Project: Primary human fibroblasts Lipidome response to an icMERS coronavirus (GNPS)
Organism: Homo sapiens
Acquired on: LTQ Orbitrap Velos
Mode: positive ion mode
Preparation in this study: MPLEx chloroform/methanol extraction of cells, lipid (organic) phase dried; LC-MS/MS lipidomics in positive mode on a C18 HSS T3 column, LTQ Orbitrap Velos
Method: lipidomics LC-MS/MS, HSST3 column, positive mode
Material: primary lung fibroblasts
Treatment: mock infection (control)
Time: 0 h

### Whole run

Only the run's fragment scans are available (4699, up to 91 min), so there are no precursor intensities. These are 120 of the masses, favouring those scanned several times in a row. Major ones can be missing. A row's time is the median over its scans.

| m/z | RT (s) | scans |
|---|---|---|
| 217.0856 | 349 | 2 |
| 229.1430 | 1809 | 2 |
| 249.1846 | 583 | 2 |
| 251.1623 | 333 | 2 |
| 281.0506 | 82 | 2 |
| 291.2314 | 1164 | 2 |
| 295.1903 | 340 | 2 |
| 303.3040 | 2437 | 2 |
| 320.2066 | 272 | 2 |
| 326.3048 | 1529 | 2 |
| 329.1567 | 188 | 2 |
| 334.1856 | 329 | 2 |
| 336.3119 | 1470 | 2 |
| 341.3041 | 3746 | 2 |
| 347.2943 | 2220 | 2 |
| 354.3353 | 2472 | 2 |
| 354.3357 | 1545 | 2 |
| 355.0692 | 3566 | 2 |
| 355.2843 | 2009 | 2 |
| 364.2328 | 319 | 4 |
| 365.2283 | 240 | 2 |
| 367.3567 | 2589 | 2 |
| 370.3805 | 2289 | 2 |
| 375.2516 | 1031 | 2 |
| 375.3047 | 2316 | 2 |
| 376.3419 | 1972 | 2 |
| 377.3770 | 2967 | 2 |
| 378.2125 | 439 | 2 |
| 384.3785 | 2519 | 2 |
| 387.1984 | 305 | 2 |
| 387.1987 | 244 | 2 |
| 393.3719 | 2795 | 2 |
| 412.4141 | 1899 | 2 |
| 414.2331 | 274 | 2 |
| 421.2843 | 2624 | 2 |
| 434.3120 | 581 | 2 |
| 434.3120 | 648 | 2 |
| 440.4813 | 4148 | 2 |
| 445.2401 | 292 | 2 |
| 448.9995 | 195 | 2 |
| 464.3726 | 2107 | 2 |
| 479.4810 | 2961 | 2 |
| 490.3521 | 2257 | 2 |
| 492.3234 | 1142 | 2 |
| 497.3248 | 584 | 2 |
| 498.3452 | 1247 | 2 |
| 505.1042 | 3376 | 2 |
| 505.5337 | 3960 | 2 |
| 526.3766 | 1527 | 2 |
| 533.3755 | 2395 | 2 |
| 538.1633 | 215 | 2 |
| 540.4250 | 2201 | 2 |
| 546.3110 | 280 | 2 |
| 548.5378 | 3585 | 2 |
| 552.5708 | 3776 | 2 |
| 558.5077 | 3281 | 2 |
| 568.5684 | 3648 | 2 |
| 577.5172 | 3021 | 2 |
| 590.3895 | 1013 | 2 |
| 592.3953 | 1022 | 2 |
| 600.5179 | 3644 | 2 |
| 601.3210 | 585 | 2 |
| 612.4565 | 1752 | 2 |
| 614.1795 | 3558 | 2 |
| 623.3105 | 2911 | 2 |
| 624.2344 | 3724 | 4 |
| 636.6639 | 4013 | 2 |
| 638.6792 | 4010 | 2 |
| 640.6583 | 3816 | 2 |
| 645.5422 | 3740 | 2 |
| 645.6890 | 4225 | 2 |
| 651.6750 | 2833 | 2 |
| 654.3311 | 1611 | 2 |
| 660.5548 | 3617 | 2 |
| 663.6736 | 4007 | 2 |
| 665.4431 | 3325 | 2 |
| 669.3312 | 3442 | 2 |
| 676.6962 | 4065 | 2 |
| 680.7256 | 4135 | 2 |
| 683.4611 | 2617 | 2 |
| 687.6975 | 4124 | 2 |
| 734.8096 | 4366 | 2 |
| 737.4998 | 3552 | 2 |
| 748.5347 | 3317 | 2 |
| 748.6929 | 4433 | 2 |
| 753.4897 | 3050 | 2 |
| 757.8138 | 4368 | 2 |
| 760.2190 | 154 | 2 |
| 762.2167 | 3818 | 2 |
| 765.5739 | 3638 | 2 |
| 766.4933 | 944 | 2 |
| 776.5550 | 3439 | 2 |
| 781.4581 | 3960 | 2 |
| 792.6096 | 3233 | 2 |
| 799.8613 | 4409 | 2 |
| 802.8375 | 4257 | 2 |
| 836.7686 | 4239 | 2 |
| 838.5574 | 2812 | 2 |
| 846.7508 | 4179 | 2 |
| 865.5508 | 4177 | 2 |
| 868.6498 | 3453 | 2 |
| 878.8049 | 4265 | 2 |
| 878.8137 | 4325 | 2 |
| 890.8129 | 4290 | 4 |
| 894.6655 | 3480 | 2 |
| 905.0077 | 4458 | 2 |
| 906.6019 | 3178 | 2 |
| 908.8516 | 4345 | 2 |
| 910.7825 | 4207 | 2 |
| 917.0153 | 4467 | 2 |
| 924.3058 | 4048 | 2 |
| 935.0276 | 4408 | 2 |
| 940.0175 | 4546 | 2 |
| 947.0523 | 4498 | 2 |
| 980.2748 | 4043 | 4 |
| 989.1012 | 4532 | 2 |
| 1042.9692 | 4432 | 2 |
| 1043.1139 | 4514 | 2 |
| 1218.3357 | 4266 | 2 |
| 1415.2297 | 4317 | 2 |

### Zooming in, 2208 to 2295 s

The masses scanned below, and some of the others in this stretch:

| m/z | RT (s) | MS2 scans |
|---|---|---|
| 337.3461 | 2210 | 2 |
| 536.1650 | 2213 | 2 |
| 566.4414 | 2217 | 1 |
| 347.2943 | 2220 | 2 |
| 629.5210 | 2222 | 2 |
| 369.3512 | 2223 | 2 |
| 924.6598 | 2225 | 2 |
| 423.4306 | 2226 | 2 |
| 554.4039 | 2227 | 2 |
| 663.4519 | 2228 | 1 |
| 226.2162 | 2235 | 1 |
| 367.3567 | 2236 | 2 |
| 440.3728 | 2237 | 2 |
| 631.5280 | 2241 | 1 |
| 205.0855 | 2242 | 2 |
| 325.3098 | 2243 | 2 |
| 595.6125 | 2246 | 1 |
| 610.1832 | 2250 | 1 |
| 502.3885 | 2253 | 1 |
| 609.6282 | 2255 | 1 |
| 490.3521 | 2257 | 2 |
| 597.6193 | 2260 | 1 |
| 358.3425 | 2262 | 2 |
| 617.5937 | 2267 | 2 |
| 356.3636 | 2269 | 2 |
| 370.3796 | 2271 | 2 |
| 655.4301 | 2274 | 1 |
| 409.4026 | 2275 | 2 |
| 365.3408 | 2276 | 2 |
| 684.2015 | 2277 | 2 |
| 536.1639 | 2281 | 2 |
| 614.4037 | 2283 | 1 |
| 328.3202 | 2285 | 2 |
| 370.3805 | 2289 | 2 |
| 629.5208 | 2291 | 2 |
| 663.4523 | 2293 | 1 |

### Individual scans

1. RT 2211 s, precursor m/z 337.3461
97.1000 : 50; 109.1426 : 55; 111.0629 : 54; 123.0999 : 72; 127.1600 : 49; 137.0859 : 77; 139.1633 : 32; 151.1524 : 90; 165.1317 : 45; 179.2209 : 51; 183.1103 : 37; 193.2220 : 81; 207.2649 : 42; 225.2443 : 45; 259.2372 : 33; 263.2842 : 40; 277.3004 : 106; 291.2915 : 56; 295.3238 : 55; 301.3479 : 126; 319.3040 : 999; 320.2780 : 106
Ion formula C23H45O+; adduct and structure open. A better scan would help confirm this. Much of the strong signal is not assigned to this ion.

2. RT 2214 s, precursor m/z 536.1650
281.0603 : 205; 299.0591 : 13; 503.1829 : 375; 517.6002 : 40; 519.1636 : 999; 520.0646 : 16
Likely siloxane background ion. A better scan would help confirm this. (p = 0.93)

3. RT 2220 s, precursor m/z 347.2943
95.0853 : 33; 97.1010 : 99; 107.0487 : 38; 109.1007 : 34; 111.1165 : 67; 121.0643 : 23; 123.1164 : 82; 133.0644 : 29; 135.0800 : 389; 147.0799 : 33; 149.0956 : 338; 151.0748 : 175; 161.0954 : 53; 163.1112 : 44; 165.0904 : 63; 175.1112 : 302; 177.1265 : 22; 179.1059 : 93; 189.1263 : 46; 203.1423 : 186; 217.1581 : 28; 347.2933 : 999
Ion formula C23H39O2+; adduct and structure open. (p = 0.93).
Peak assignments:
m/z 95.0853 C7H11+
m/z 97.1010 C7H13+
m/z 107.0487 C7H7O+
m/z 109.1007 C8H13+
m/z 111.1165 C8H15+
m/z 121.0643 C8H9O+
m/z 123.1164 C9H15+
m/z 133.0644 C9H9O+
m/z 135.0800 C9H11O+
m/z 147.0799 C10H11O+
m/z 149.0956 C10H13O+ loss of C13H26O
m/z 151.0748 C9H11O2+ loss of C14H28
m/z 161.0954 C11H13O+ loss of C12H26O
m/z 163.1112 C11H15O+ loss of C12H24O
m/z 165.0904 C10H13O2+ loss of C13H26
m/z 175.1112 C12H15O+ loss of C11H24O
m/z 177.1265 C12H17O+ loss of C11H22O
m/z 179.1059 C11H15O2+ loss of C12H24
m/z 189.1263 C13H17O+ loss of C10H22O
m/z 203.1423 C14H19O+ loss of C9H20O
m/z 217.1581 C15H21O+ loss of C8H18O
m/z 347.2933 C23H39O2+ precursor

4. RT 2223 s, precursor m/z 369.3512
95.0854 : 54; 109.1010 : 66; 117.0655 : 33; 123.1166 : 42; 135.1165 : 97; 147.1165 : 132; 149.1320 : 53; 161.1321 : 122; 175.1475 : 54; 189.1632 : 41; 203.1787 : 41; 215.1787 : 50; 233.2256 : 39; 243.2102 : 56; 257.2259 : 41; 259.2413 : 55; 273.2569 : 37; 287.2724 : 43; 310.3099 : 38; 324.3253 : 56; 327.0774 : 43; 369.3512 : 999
Ion formula C27H45+; adduct and structure open. (p = 1.00). Likely class: Steroids and steroid derivatives.
Peak assignments:
m/z 95.0854 C7H11+
m/z 109.1010 C8H13+
m/z 123.1166 C9H15+
m/z 135.1165 C10H15+
m/z 147.1165 C11H15+
m/z 149.1320 C11H17+
m/z 161.1321 C12H17+
m/z 175.1475 C13H19+ loss of C14H26
m/z 189.1632 C14H21+ loss of C13H24
m/z 203.1787 C15H23+ loss of C12H22
m/z 215.1787 C16H23+ loss of C11H22
m/z 233.2256 C17H29+ loss of C10H16
m/z 243.2102 C18H27+ loss of C9H18
m/z 257.2259 C19H29+ loss of C8H16
m/z 259.2413 C19H31+ loss of C8H14
m/z 273.2569 C20H33+ loss of C7H12
m/z 287.2724 C21H35+ loss of C6H10
m/z 369.3512 C27H45+ precursor

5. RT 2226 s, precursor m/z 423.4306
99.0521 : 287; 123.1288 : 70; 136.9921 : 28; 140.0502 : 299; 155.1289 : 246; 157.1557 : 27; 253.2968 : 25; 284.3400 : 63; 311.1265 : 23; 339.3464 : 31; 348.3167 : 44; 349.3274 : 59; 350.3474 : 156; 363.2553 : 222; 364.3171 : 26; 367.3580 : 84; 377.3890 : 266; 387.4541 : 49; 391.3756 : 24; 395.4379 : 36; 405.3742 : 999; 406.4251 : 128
Tentative composition C27H55N2O+. A better scan would help confirm this. Much of the strong signal is not assigned to this ion.

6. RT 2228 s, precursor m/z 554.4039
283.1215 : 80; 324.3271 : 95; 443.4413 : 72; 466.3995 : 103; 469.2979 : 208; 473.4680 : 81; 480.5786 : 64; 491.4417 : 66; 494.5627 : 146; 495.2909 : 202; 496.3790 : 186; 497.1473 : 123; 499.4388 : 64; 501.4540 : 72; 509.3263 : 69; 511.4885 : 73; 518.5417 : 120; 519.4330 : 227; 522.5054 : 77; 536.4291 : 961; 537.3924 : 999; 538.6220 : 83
Tentative composition C31H56NO7+.

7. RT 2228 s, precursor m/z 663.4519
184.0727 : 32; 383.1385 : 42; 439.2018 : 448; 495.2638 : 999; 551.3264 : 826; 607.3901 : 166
Putatively Tris(2,4-di-tert-butylphenyl)phosphate (C42H63O4P, [M+H]+): CC(C)(C)c1ccc(OP(=O)(Oc2ccc(C(C)(C)C)cc2C(C)(C)C)Oc2ccc(C(C)(C)C)cc2C(C)(C)C)c(C(C)(C)C)c1. Compound class: Organic acids and derivatives > Organic phosphoric acids and derivatives.
Peak assignments:
m/z 383.1385 C22H24O4P+
m/z 439.2018 C26H32O4P+
m/z 495.2638 C30H40O4P+ loss of C12H24
m/z 551.3264 C34H48O4P+ loss of C8H16
m/z 607.3901 C38H56O4P+ loss of C4H8

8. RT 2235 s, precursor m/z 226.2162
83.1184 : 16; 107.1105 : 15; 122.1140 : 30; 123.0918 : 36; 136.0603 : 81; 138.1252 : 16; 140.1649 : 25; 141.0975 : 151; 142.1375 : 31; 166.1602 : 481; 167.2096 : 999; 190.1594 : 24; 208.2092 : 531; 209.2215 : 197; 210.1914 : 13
Tentative composition C14H28NO+. Much of the strong signal is not assigned to this ion.

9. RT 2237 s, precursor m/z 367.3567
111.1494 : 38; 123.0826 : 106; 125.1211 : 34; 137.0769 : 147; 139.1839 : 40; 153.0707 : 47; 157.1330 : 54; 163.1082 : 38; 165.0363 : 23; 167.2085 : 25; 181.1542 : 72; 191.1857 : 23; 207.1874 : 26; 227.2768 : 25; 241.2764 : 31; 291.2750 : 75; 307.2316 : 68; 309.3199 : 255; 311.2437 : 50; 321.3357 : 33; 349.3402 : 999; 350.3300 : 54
Tentative composition C24H47O2+. Much of the strong signal is not assigned to this ion.

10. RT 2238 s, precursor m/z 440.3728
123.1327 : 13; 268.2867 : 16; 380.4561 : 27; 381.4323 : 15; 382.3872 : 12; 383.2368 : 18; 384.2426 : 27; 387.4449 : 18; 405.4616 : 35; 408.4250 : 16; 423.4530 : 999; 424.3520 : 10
Tentative composition C26H50NO4+. A better scan would help confirm this. Much of the strong signal is not assigned to this ion.

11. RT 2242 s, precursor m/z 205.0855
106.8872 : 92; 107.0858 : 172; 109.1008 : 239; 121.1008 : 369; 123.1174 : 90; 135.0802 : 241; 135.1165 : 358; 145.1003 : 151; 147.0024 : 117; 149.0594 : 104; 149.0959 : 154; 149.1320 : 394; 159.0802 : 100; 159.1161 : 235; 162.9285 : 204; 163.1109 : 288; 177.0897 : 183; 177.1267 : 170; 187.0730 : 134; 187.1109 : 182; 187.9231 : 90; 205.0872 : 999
Ion formula C12H13O3+; adduct and structure open. A better scan would help confirm this.

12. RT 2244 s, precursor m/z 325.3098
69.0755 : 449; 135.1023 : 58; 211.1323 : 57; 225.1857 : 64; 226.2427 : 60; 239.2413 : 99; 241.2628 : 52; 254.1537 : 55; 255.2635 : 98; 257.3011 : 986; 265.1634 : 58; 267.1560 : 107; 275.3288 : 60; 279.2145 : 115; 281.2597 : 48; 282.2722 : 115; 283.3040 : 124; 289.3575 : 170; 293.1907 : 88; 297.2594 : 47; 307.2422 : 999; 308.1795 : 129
Tentative composition C21H41O2+. A better scan would help confirm this.

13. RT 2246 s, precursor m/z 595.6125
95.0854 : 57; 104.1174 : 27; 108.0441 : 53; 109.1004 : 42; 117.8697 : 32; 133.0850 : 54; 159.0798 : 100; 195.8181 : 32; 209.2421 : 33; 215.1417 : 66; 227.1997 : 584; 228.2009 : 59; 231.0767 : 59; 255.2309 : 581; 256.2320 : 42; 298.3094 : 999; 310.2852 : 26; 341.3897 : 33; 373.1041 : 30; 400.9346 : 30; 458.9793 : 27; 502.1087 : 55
Ion formula C38H79N2O2+; adduct and structure open. (p = 0.98).
Peak assignments:
m/z 95.0854 C7H11+
m/z 109.1004 C8H13+
m/z 227.1997 C14H27O2+
m/z 255.2309 C16H31O2+
m/z 298.3094 C19H40NO+

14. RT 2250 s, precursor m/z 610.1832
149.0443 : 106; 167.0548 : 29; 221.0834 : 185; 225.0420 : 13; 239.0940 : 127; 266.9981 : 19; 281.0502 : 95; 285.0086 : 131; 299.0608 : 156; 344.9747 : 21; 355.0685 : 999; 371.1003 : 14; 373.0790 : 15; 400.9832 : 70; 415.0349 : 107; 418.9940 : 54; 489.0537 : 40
Likely siloxane background ion. (p = 0.95)

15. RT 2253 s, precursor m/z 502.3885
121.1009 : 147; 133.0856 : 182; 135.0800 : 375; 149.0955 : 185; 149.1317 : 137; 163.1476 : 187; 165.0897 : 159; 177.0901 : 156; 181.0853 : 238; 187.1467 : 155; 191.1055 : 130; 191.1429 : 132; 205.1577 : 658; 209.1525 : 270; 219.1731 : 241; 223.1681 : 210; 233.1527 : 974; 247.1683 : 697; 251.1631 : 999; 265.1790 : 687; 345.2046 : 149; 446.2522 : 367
Candidate ion formulas, none certain: C31H52NO4+, score 0.74. Under C31H52NO4+: peaks explained: 345.2046 C21H29O4+, 265.1790 C16H25O3+, 251.1631 C15H23O3+, 247.1683 C16H23O2+, 233.1527 C15H21O2+, 223.1681 C14H23O2+, 219.1731 C15H23O+, 209.1525 C13H21O2+, 205.1577 C14H21O+, 191.1429 C13H19O+, 191.1055 C12H15O2+, 187.1467 C14H19+, 181.0853 C10H13O3+, 177.0901 C11H13O2+, 165.0897 C10H13O2+, 163.1476 C12H19+, 149.1317 C11H17+, 149.0955 C10H13O+, 135.0800 C9H11O+, 121.1009 C9H13+. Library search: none.

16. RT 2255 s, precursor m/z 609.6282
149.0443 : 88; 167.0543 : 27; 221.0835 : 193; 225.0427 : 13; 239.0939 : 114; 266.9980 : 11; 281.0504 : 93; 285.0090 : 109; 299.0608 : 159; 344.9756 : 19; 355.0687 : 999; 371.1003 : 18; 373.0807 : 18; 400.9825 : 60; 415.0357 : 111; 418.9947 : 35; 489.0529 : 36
Likely siloxane background ion. (p = 0.95)

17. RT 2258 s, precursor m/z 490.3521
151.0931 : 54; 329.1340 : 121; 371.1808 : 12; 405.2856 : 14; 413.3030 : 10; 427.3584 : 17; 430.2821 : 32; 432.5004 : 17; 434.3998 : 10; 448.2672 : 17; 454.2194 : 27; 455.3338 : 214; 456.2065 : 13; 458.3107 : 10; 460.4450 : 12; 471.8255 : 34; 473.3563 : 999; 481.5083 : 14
Tentative composition C29H48NO5+. Much of the strong signal is not assigned to this ion.

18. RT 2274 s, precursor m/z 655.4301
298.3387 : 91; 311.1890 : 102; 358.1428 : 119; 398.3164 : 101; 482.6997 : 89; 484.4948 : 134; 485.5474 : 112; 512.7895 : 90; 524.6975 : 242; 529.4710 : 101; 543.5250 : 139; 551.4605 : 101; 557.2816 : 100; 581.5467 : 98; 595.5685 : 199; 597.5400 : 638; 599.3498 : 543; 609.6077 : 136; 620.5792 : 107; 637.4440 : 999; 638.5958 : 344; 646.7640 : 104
Tentative composition C38H59N2O7+. Another ion of the same compound would help confirm this. Much of the strong signal is not assigned to this ion.

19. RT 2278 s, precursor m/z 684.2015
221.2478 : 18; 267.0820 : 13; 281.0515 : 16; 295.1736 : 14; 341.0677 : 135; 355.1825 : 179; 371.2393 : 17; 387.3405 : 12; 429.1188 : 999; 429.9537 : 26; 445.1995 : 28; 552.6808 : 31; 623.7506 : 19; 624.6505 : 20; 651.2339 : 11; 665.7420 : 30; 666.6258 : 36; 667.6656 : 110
Likely siloxane background ion. A better scan would help confirm this. (p = 0.93)

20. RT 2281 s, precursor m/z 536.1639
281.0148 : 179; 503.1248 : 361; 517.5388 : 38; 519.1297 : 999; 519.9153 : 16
Likely siloxane background ion. A better scan would help confirm this. (p = 0.93)

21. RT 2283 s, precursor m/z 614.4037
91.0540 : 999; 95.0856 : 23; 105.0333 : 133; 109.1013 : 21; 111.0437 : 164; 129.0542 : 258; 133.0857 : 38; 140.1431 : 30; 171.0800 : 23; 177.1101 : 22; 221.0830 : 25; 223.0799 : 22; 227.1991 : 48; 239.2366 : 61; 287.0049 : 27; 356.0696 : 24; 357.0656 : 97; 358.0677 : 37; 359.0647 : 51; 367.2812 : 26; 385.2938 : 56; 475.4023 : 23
Likely formula C36H52O7 ([M+NH4]+, ion C36H56NO7+). (p = 0.84).
Possible structures for C36H52O7 [M+NH4]+ (probability):
CCCCCCCCCCCCCCCC(=O)OCC(O)C1OC(c2ccccc2)OC2COC(c3ccccc3)OC21, p=18%
CC(C)CCCCCCCCCCCCC(=O)OCC(O)C1OC(c2ccccc2)OC2COC(c3ccccc3)OC21, p=10%
none of these, p=72%
Peak assignments:
m/z 91.0540 C7H7+
m/z 105.0333 C7H5O+
m/z 111.0437 C6H7O2+
m/z 129.0542 C6H9O3+
m/z 227.1991 C14H27O2+
m/z 239.2366 C16H31O+
m/z 385.2938 C22H41O5+

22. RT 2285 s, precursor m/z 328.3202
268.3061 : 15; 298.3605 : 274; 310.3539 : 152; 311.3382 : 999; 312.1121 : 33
Ion formula C20H42NO2+; adduct and structure open. Much of the strong signal is not assigned to this ion.

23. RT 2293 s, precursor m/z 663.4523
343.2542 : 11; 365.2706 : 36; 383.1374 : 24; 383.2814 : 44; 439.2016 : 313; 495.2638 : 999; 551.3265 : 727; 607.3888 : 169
Tris(2,4-di-tert-butylphenyl)phosphate, C42H63O4P, [M+H]+, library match (level 2). SMILES CC(C)(C)c1cc(C(C)(C)C)ccc1OP(=O)(Oc1ccc(C(C)(C)C)cc1C(C)(C)C)Oc1ccc(C(C)(C)C)cc1C(C)(C)C. (Organic acids and derivatives > Organic phosphoric acids and derivatives).
Peak assignments:
m/z 383.1374 C22H24O4P+
m/z 439.2016 C26H32O4P+
m/z 495.2638 C30H40O4P+ loss of C12H24
m/z 551.3265 C34H48O4P+ loss of C8H16
m/z 607.3888 C38H56O4P+ loss of C4H8

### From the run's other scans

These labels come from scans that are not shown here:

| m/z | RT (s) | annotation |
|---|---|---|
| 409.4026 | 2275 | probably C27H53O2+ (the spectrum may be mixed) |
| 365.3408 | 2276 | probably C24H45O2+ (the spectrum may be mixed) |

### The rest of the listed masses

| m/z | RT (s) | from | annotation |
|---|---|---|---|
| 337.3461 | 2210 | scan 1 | probably C23H45O+ (the spectrum may be mixed) |
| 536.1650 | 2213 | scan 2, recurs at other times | probably a siloxane background ion (perhaps background, or a peak's tail) |
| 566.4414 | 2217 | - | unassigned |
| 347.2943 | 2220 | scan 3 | C23H39O2+ |
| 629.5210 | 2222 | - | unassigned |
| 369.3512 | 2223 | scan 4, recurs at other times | C27H45+ (perhaps background, or a peak's tail) |
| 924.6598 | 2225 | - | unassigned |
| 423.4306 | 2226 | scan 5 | tentatively C27H55N2O+ (the spectrum may be mixed) |
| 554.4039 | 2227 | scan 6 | tentatively C31H56NO7+ |
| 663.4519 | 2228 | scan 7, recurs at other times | putatively Tris(2,4-di-tert-butylphenyl)phosphate, C42H63O4P [M+H]+, usually a lab contaminant (perhaps background, or a peak's tail) |
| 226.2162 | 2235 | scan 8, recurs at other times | tentatively C14H28NO+ (the spectrum may be mixed) (perhaps background, or a peak's tail) |
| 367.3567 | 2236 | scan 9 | tentatively C24H47O2+ (the spectrum may be mixed) |
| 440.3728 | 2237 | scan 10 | tentatively C26H50NO4+ (the spectrum may be mixed) |
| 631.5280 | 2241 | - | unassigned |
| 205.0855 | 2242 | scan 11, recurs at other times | probably C12H13O3+ (perhaps background, or a peak's tail) |
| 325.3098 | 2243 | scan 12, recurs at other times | tentatively C21H41O2+ (perhaps background, or a peak's tail) |
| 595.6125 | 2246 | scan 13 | C38H79N2O2+ |
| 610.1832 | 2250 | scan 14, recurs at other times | probably a siloxane background ion (perhaps background, or a peak's tail) |
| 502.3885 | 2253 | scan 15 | unassigned |
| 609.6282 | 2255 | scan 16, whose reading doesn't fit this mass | unassigned |
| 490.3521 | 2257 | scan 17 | tentatively C29H48NO5+ (the spectrum may be mixed) |
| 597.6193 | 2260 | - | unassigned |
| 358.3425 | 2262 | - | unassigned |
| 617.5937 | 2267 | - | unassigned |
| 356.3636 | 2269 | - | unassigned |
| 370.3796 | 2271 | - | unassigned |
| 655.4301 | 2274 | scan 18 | tentatively C38H59N2O7+ (the spectrum may be mixed) |
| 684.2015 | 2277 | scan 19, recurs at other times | probably a siloxane background ion (perhaps background, or a peak's tail) |
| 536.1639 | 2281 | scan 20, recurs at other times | probably a siloxane background ion (perhaps background, or a peak's tail) |
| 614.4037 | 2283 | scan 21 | probably C36H52O7 [M+NH4]+ |
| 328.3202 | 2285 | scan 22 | probably C20H42NO2+ (the spectrum may be mixed) |
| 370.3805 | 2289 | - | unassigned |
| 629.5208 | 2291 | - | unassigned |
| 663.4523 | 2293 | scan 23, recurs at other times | putatively Tris(2,4-di-tert-butylphenyl)phosphate, C42H63O4P [M+H]+, usually a lab contaminant (perhaps background, or a peak's tail) |